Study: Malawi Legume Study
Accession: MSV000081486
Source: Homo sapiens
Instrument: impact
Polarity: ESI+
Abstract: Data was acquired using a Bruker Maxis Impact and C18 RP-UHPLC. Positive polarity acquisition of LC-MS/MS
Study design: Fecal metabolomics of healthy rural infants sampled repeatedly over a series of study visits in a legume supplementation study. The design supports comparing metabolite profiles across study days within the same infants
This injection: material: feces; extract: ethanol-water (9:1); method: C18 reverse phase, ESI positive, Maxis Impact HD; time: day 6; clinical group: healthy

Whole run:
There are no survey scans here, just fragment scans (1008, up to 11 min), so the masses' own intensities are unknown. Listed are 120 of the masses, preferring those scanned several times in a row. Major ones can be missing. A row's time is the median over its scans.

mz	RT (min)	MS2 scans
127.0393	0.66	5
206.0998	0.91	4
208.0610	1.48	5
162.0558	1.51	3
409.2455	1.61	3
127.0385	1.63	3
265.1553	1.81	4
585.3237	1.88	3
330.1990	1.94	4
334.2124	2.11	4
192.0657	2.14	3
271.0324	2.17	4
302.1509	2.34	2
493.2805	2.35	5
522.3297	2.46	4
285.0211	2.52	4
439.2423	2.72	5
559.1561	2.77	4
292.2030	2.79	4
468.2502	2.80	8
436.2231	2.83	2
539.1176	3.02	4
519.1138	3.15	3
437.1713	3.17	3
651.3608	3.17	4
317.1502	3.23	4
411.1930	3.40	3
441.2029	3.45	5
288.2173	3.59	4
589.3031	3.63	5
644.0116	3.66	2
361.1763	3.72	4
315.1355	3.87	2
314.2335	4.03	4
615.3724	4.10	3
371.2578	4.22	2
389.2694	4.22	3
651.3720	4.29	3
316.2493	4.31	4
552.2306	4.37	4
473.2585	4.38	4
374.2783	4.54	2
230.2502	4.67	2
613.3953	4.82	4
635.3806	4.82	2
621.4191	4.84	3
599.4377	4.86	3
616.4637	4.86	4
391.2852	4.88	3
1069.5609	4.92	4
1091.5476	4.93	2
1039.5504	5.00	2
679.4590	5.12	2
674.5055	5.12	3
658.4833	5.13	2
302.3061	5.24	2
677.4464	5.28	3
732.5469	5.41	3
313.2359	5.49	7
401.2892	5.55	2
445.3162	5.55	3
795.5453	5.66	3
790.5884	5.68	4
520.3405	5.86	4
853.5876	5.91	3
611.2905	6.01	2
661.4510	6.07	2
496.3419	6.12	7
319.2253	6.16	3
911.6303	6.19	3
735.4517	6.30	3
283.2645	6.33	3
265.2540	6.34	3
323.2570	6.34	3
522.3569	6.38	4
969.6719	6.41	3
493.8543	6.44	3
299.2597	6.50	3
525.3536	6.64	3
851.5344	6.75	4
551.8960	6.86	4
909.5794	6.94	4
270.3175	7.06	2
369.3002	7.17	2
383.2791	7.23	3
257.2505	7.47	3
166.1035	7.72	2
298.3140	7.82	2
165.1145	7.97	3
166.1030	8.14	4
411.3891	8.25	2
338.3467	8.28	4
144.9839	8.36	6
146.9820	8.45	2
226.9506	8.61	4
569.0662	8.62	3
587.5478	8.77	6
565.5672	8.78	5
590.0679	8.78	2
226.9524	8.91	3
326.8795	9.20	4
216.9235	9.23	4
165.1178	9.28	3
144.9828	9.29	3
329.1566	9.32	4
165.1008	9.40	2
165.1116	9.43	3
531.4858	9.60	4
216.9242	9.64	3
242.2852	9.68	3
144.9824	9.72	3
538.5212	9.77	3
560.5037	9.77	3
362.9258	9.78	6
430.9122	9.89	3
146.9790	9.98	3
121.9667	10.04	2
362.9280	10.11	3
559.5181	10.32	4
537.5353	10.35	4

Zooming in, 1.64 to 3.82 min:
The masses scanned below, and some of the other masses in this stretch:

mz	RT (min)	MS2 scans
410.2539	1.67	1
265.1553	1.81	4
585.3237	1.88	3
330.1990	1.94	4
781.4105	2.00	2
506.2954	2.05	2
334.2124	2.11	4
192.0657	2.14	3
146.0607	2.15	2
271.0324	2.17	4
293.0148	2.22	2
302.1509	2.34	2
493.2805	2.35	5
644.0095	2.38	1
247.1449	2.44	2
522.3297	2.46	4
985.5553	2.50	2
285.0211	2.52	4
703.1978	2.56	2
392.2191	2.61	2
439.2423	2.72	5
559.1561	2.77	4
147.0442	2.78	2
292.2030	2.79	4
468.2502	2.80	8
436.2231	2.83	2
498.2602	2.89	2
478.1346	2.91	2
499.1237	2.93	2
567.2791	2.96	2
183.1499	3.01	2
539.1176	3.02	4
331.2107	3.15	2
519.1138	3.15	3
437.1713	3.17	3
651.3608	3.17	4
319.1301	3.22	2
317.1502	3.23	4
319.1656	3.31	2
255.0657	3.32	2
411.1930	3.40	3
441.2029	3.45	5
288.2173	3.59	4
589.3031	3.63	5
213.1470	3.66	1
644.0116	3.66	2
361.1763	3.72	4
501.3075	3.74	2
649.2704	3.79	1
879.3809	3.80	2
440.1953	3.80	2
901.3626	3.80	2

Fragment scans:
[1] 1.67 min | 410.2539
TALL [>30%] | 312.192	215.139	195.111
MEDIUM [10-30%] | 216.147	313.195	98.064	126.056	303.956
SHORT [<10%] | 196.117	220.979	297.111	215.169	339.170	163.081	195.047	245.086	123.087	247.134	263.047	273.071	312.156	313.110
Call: Low-mass fragments fit 126.056 C6H8NO2+. No formula scored well. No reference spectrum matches.

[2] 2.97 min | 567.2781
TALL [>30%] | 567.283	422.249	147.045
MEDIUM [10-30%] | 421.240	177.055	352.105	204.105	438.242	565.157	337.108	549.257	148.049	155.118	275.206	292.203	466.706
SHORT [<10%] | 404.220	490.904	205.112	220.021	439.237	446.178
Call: Tentative composition C30H39N4O7+. A better scan would help confirm this. Estimated probability 0.76.
Annotated peaks:
567.283 precursor
337.108 C20H17O5+
292.203 C16H26N3O2+
275.206 C12H27N4O3+
220.021 C5H6N3O7+
177.055 C10H9O3+
155.118 C8H15N2O+
147.045 C9H7O2+

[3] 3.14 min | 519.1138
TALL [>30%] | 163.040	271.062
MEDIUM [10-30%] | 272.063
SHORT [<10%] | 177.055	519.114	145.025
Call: Ion C24H23O13+, likely [M+H]+ of C24H22O13; structure open. Estimated probability 0.77.
Annotated peaks:
519.114 precursor
271.062 C15H11O5+
177.055 C10H9O3+
163.040 C9H7O3+

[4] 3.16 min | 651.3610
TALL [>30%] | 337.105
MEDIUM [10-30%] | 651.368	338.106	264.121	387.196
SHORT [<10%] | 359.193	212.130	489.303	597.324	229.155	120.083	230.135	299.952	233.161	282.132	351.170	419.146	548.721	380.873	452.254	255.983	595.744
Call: Ion C32H51N4O10+, likely [M+H]+ of C32H50N4O10; structure open. A better scan would help confirm this. Estimated probability 0.86.
Ranked candidates for C32H50N4O10 [M+H]+:
CC(C)CC(NC(=O)C(Cc1ccccc1)NCC(=O)C(O)C(O)C(O)CO)C(=O)NC(CC(C)C)C(=O)N1CCCC1C(=O)O (in silico), p=0.14
other, p=0.86
Annotated peaks:
651.368 precursor
489.303 C25H45O9+
419.146 C20H23N2O8+
387.196 C14H31N2O10+
351.170 C21H23N2O3+
233.161 C9H21N4O3+
229.155 C11H21N2O3+

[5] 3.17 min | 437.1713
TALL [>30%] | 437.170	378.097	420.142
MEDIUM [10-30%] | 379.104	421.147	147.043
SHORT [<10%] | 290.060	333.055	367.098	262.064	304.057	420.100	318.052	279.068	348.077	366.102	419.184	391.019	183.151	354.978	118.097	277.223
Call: Tentative composition C24H25N2O6+. Estimated probability 0.53.
Annotated peaks:
437.170 precursor
420.142 C24H22NO6+
378.097 C21H16NO6+
147.043 C9H7O2+

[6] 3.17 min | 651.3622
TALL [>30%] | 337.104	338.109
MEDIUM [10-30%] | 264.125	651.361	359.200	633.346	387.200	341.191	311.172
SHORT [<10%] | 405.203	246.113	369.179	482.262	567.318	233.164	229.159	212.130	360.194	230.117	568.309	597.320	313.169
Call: Ion C32H51N4O10+, likely [M+H]+ of C32H50N4O10; structure open. A better scan would help confirm this. Estimated probability 0.86.
Ranked candidates for C32H50N4O10 [M+H]+:
CC(C)CC(NC(=O)C(Cc1ccccc1)NCC(=O)C(O)C(O)C(O)CO)C(=O)NC(CC(C)C)C(=O)N1CCCC1C(=O)O (in silico), p=0.14
other, p=0.86
Annotated peaks:
651.361 precursor
633.346 C32H49N4O9+
568.309 C29H46NO10+
405.203 C21H29N2O6+
360.194 C19H26N3O4+
359.200 C13H31N2O9+
264.125 C14H18NO4+
246.113 C14H16NO3+
233.164 C14H21N2O+
230.117 C14H16NO2+
229.159 C16H21O+

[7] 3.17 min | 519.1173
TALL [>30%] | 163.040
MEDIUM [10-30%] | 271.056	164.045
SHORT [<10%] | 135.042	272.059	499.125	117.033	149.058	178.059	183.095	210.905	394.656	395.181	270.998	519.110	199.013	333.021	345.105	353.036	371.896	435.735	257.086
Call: Ion C24H23O13+, likely [M+H]+ of C24H22O13; structure open. A better scan would help confirm this. Estimated probability 0.72.
Ranked candidates:
Pelargonidin 3-O-(6-O-malonyl-glucoside), O=C(O)CC(=O)OCC1OC(Oc2cc3c(O)cc(O)cc3[o+]c2-c2ccc(O)cc2)C(O)C(O)C1O as [M]+, p=0.05
O=C(O)CC(=O)OCC1OC(Oc2ccc3occ(-c4ccc(O)cc4)c(=O)c3c2O)C(O)C(O)C1O as [M+H]+, p=0.05
other, p=0.90
Annotated peaks:
519.110 precursor
353.036 C11H13O13+
163.040 C9H7O3+
117.033 C8H5O+

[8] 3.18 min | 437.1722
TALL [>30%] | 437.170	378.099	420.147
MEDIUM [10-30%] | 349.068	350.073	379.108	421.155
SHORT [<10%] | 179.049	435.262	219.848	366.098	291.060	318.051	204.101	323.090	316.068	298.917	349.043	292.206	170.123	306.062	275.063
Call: Tentative composition C24H25N2O6+. A better scan would help confirm this. Estimated probability 0.74.
Annotated peaks:
437.170 precursor
420.147 C24H22NO6+
378.099 C21H16NO6+
366.098 C20H16NO6+
349.068 C20H13O6+
323.090 C19H15O5+
291.060 C13H11N2O6+
204.101 C12H14NO2+
179.049 C13H7O+

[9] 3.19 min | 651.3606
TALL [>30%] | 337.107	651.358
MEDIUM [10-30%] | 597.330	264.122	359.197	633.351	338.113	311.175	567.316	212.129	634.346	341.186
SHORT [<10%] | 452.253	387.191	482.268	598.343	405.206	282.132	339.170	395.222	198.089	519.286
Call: Tentative composition C32H51N4O10+. Estimated probability 0.70.
Annotated peaks:
651.358 precursor
633.351 C32H49N4O9+
597.330 C32H45N4O7+
482.268 C20H40N3O10+
395.222 C25H31O4+
359.197 C20H27N2O4+
341.186 C20H25N2O3+
339.170 C20H23N2O3+
311.175 C19H23N2O2+
264.122 C14H18NO4+
212.129 C11H18NO3+

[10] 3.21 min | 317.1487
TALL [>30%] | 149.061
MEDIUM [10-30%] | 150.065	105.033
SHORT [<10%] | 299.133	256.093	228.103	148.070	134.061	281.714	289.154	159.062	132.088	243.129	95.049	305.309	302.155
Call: Tentative composition C17H21N2O4+. Estimated probability 0.54.
Annotated peaks:
289.154 C16H21N2O3+
228.103 C14H14NO2+
149.061 C9H9O2+
134.061 C8H8NO+
105.033 C7H5O+
95.049 C6H7O+

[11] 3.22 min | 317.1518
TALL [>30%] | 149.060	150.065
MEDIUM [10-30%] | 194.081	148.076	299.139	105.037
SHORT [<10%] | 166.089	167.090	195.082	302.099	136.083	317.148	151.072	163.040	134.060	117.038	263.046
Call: Tentative composition C17H21N2O4+. A better scan would help confirm this. Estimated probability 0.90.
Annotated peaks:
317.148 precursor
299.139 C17H19N2O3+
194.081 C10H12NO3+
163.040 C9H7O3+
151.072 C4H11N2O4+
149.060 C9H9O2+
148.076 C9H10NO+
134.060 C8H8NO+

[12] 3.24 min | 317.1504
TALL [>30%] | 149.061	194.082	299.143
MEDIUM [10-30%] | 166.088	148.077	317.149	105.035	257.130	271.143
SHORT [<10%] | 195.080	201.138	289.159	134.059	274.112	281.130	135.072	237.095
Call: Ion formula C17H21N2O4+; adduct and structure open. A better scan would help confirm this. Estimated probability 0.96.
Annotated peaks:
317.149 precursor
281.130 C17H17N2O2+
271.143 C16H19N2O2+
257.130 C15H17N2O2+
201.138 C13H17N2+
195.080 C14H11O+
194.082 C10H12NO3+
149.061 C9H9O2+
148.077 C9H10NO+

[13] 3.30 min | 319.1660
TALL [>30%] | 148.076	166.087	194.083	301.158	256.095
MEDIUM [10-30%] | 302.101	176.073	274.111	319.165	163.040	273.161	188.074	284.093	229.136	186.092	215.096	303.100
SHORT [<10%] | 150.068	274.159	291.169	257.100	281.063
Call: Tentative composition C17H23N2O4+. A better scan would help confirm this.

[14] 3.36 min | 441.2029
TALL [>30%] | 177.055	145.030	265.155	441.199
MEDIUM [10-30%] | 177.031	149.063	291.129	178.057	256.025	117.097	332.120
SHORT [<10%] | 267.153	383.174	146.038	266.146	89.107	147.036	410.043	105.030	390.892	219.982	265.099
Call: Likely Diferuloyl putrescine, COc1cc(C=CC(=O)NCCCCNC(=O)C=Cc2ccc(O)c(OC)c2)ccc1O or a close isomer (C24H28N2O6, [M+H]+). Estimated probability 0.74.
Ranked candidates for C24H28N2O6 [M+H]+:
Diferuloyl putrescine, COc1cc(C=CC(=O)NCCCCNC(=O)C=Cc2ccc(O)c(OC)c2)ccc1O, p=0.45
COc1cc(C=CC(=O)N(CCCCN)C(=O)C=Cc2ccc(O)c(OC)c2)ccc1O, p=0.05
COc1ccc(C=CC(=O)NCCCCNC(=O)C=Cc2ccc(OC)c(O)c2)cc1O, p=0.04
COc1cc(C=CC(=O)NCCCCNC(=O)C=Cc2cccc(O)c2OC)ccc1O, p=0.04
other, p=0.42
Annotated peaks:
441.199 precursor
265.155 C14H21N2O3+
265.099 C16H13N2O2+
177.055 C10H9O3+
177.031 C8H5N2O3+
145.030 C9H5O2+
105.030 C2H5N2O3+
89.107 C4H13N2+

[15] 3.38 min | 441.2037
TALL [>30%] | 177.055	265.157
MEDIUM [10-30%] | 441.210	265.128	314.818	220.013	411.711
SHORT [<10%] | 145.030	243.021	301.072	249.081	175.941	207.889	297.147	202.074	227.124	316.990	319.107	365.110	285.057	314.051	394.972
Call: Likely Diferuloyl putrescine, COc1cc(C=CC(=O)NCCCCNC(=O)C=Cc2ccc(O)c(OC)c2)ccc1O or a close isomer (C24H28N2O6, [M+H]+). Estimated probability 0.74.
Ranked candidates for C24H28N2O6 [M+H]+:
Diferuloyl putrescine, COc1cc(C=CC(=O)NCCCCNC(=O)C=Cc2ccc(O)c(OC)c2)ccc1O, p=0.45
COc1ccc(C=CC(=O)NCCCCNC(=O)C=Cc2ccc(OC)c(O)c2)cc1O, p=0.12
other, p=0.43
Annotated peaks:
301.072 C16H13O6+
297.147 C19H21O3+
265.157 C14H21N2O3+
227.124 C7H19N2O6+
177.055 C10H9O3+

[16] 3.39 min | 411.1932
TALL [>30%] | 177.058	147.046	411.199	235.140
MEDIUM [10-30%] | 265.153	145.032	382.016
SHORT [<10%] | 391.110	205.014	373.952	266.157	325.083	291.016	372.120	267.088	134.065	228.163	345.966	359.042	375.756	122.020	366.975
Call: Ion C23H27N2O5+, likely [M+H]+ of C23H26N2O5; structure open. Estimated probability 0.78.
Ranked candidates for C23H26N2O5 [M+H]+:
COc1cc(C=CC(=O)NCCCCNC(=O)C=Cc2ccc(O)cc2)ccc1O, p=0.39
Coumaroyl feruloylputrescine, COc1cc(C=CC(=O)N(CCCCN)C(=O)C=Cc2ccc(O)cc2)ccc1O, p=0.04
other, p=0.57
Annotated peaks:
325.083 C17H13N2O5+
265.153 C14H21N2O3+

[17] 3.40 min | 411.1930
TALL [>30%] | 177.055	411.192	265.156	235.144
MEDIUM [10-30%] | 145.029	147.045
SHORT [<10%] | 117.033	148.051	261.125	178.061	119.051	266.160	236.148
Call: Likely COc1cc(C=CC(=O)NCCCCNC(=O)C=Cc2ccc(O)cc2)ccc1O (C23H26N2O5, [M+H]+). Estimated probability 0.71. Class: Cinnamic acids and derivatives.
Ranked candidates for C23H26N2O5 [M+H]+:
COc1cc(C=CC(=O)NCCCCNC(=O)C=Cc2ccc(O)cc2)ccc1O, p=0.71
Coumaroyl feruloylputrescine, COc1cc(C=CC(=O)N(CCCCN)C(=O)C=Cc2ccc(O)cc2)ccc1O, p=0.04
other, p=0.25
Annotated peaks:
411.192 precursor
265.156 C14H21N2O3+
261.125 C14H17N2O3+
235.144 C13H19N2O2+
177.055 C10H9O3+ feruloyl acylium
147.045 C9H7O2+ coumaroyl acylium
145.029 C9H5O2+
117.033 C8H5O+

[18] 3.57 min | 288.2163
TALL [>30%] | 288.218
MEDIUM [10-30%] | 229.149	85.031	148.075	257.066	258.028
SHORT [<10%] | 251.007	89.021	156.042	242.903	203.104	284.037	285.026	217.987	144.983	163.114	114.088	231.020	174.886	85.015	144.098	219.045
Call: Ion formula C15H30NO4+; adduct and structure open. A better scan would help confirm this.

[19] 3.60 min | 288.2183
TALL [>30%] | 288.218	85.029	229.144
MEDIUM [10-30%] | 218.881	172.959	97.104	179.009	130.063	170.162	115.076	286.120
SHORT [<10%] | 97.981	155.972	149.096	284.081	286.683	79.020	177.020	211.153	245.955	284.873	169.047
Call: Tentative composition C15H30NO4+.

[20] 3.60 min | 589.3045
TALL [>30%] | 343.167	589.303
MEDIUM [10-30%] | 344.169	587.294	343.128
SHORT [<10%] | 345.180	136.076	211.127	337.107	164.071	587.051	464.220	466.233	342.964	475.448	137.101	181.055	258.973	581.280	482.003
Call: Ion C33H41N4O6+, likely [M+H]+ of C33H40N4O6; structure open. Estimated probability 0.74. Class: Tetrapyrroles and derivatives.
Ranked candidates for C33H40N4O6 [M+H]+:
C=CC1=C(C)C(CC2=NC(=Cc3[nH]c(CC4NC(=O)C(C)=C4CC)c(C)c3CCC(=O)O)C(CCC(=O)O)=C2C)NC1=O, p=0.43
C=CC1=C(C)C(=O)NC1CC1=NC(=Cc2[nH]c(CC3NC(=O)C(CC)=C3C)c(C)c2CCC(=O)O)C(CCC(=O)O)=C1C, p=0.04
other, p=0.53
Annotated peaks:
589.303 precursor
466.233 C26H32N3O5+
343.128 C18H19N2O5+
337.107 C20H17O5+
164.071 C9H10NO2+
136.076 C8H10NO+

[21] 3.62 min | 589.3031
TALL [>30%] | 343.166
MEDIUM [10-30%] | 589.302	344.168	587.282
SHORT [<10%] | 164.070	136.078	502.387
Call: [M+H]+ of C33H40N4O6; best candidate, uncertain: C=CC1=C(C)C(CC2=NC(=Cc3[nH]c(CC4NC(=O)C(C)=C4CC)c(C)c3CCC(=O)O)C(CCC(=O)O)=C2C)NC1=O. Estimated probability 0.55.
Ranked candidates for C33H40N4O6 [M+H]+:
C=CC1=C(C)C(CC2=NC(=Cc3[nH]c(CC4NC(=O)C(C)=C4CC)c(C)c3CCC(=O)O)C(CCC(=O)O)=C2C)NC1=O, p=0.55
other, p=0.45
Annotated peaks:
589.302 precursor
343.166 C19H23N2O4+

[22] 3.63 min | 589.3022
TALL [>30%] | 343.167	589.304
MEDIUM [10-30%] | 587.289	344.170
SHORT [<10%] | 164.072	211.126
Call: [M+H]+ of C33H40N4O6; best candidate, uncertain: C=CC1=C(C)C(CC2=NC(=Cc3[nH]c(CC4NC(=O)C(C)=C4CC)c(C)c3CCC(=O)O)C(CCC(=O)O)=C2C)NC1=O. Estimated probability 0.55.
Ranked candidates for C33H40N4O6 [M+H]+:
C=CC1=C(C)C(CC2=NC(=Cc3[nH]c(CC4NC(=O)C(C)=C4CC)c(C)c3CCC(=O)O)C(CCC(=O)O)=C2C)NC1=O, p=0.55
other, p=0.45
Annotated peaks:
589.304 precursor
343.167 C19H23N2O4+
164.072 C9H10NO2+

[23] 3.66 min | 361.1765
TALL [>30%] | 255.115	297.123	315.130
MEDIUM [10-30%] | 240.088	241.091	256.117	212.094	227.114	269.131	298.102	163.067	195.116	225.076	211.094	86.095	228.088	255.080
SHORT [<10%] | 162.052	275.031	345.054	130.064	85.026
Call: Tentative composition C19H25N2O5+. Estimated probability 0.53.
Ranked candidates for C19H24N2O5 [M+H]+:
CCOC(=O)C(=NO)C1=NC2(CCCC2)Cc2cc(OC)c(OC)cc21, p=0.14
other, p=0.86
Annotated peaks:
297.123 C17H17N2O3+
255.115 C15H15N2O2+
240.088 C11H14NO5+
228.088 C10H14NO5+
225.076 C11H13O5+
195.116 C15H15+
130.064 C9H8N+

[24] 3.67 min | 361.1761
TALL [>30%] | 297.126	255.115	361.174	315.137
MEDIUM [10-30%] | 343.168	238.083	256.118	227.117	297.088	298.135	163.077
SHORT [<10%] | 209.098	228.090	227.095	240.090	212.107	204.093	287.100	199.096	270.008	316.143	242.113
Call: Tentative composition C19H25N2O5+. A better scan would help confirm this.

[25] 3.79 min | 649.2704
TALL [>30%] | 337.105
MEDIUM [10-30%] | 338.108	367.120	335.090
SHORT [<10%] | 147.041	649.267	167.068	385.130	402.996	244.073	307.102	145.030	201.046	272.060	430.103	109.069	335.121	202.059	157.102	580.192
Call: Tentative composition C35H41N2O10+. A better scan would help confirm this. Estimated probability 0.77.
Annotated peaks:
385.130 C21H21O7+
367.120 C21H19O6+
307.102 C12H19O9+
272.060 C7H14NO10+
157.102 C12H13+
147.041 C4H7N2O4+

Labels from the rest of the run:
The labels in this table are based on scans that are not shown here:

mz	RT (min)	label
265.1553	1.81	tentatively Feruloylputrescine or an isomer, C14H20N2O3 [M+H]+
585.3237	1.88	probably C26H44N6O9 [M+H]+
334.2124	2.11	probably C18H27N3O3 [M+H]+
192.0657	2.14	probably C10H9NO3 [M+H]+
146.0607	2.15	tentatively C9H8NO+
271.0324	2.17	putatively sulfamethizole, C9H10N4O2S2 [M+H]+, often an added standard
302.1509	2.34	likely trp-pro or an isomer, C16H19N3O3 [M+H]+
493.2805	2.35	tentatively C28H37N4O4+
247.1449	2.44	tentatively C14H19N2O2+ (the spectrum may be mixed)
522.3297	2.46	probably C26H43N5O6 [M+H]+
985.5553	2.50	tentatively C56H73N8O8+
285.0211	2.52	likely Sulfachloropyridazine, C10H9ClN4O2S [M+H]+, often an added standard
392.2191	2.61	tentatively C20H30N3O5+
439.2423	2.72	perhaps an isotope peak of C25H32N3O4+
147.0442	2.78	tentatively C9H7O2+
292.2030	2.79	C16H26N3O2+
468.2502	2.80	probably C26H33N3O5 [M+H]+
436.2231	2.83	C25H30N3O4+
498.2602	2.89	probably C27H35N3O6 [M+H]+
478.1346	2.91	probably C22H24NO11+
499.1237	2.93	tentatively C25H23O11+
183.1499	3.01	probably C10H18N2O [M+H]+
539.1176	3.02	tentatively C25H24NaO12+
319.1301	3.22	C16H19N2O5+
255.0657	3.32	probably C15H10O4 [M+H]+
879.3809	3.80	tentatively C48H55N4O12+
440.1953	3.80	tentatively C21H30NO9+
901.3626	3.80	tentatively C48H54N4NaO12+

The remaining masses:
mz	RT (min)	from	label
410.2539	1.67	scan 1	no label
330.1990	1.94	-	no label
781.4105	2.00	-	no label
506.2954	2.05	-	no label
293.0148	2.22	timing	probably [M+Na]+ of the molecule that gives 271.0324 (putatively sulfamethizole), often an added standard
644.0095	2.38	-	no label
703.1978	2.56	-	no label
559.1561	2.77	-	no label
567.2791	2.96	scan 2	tentatively C30H39N4O7+
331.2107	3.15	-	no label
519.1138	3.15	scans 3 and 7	probably C24H22O13 [M+H]+
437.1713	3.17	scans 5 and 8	tentatively C24H25N2O6+
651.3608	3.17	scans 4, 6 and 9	probably C32H50N4O10 [M+H]+
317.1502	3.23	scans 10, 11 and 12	tentatively C17H21N2O4+
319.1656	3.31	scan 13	tentatively C17H23N2O4+
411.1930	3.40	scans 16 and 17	likely COc1cc(C=CC(=O)NCCCCNC(=O)C=Cc2ccc(O)cc2)ccc1O, C23H26N2O5 [M+H]+
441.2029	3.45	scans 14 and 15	likely Diferuloyl putrescine or an isomer, C24H28N2O6 [M+H]+
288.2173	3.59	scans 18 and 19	probably C15H30NO4+
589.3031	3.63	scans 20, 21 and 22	tentatively C=CC1=C(C)C(CC2=NC(=Cc3[nH]c(CC4NC(=O)C(C)=C4CC)c(C)c3CCC(=O)O)C(CCC(=O)O)=C2C)NC1=O, C33H40N4O6 [M+H]+
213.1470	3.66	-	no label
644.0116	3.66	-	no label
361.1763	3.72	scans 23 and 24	tentatively C19H25N2O5+
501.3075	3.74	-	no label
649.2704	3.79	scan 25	tentatively C35H41N2O10+

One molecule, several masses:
- At 2.17 min, 2 masses probably come from one molecule, putatively sulfamethizole (C9H10N4O2S2), often an added standard: 271.0324 [M+H]+ and 293.0148 [M+Na]+.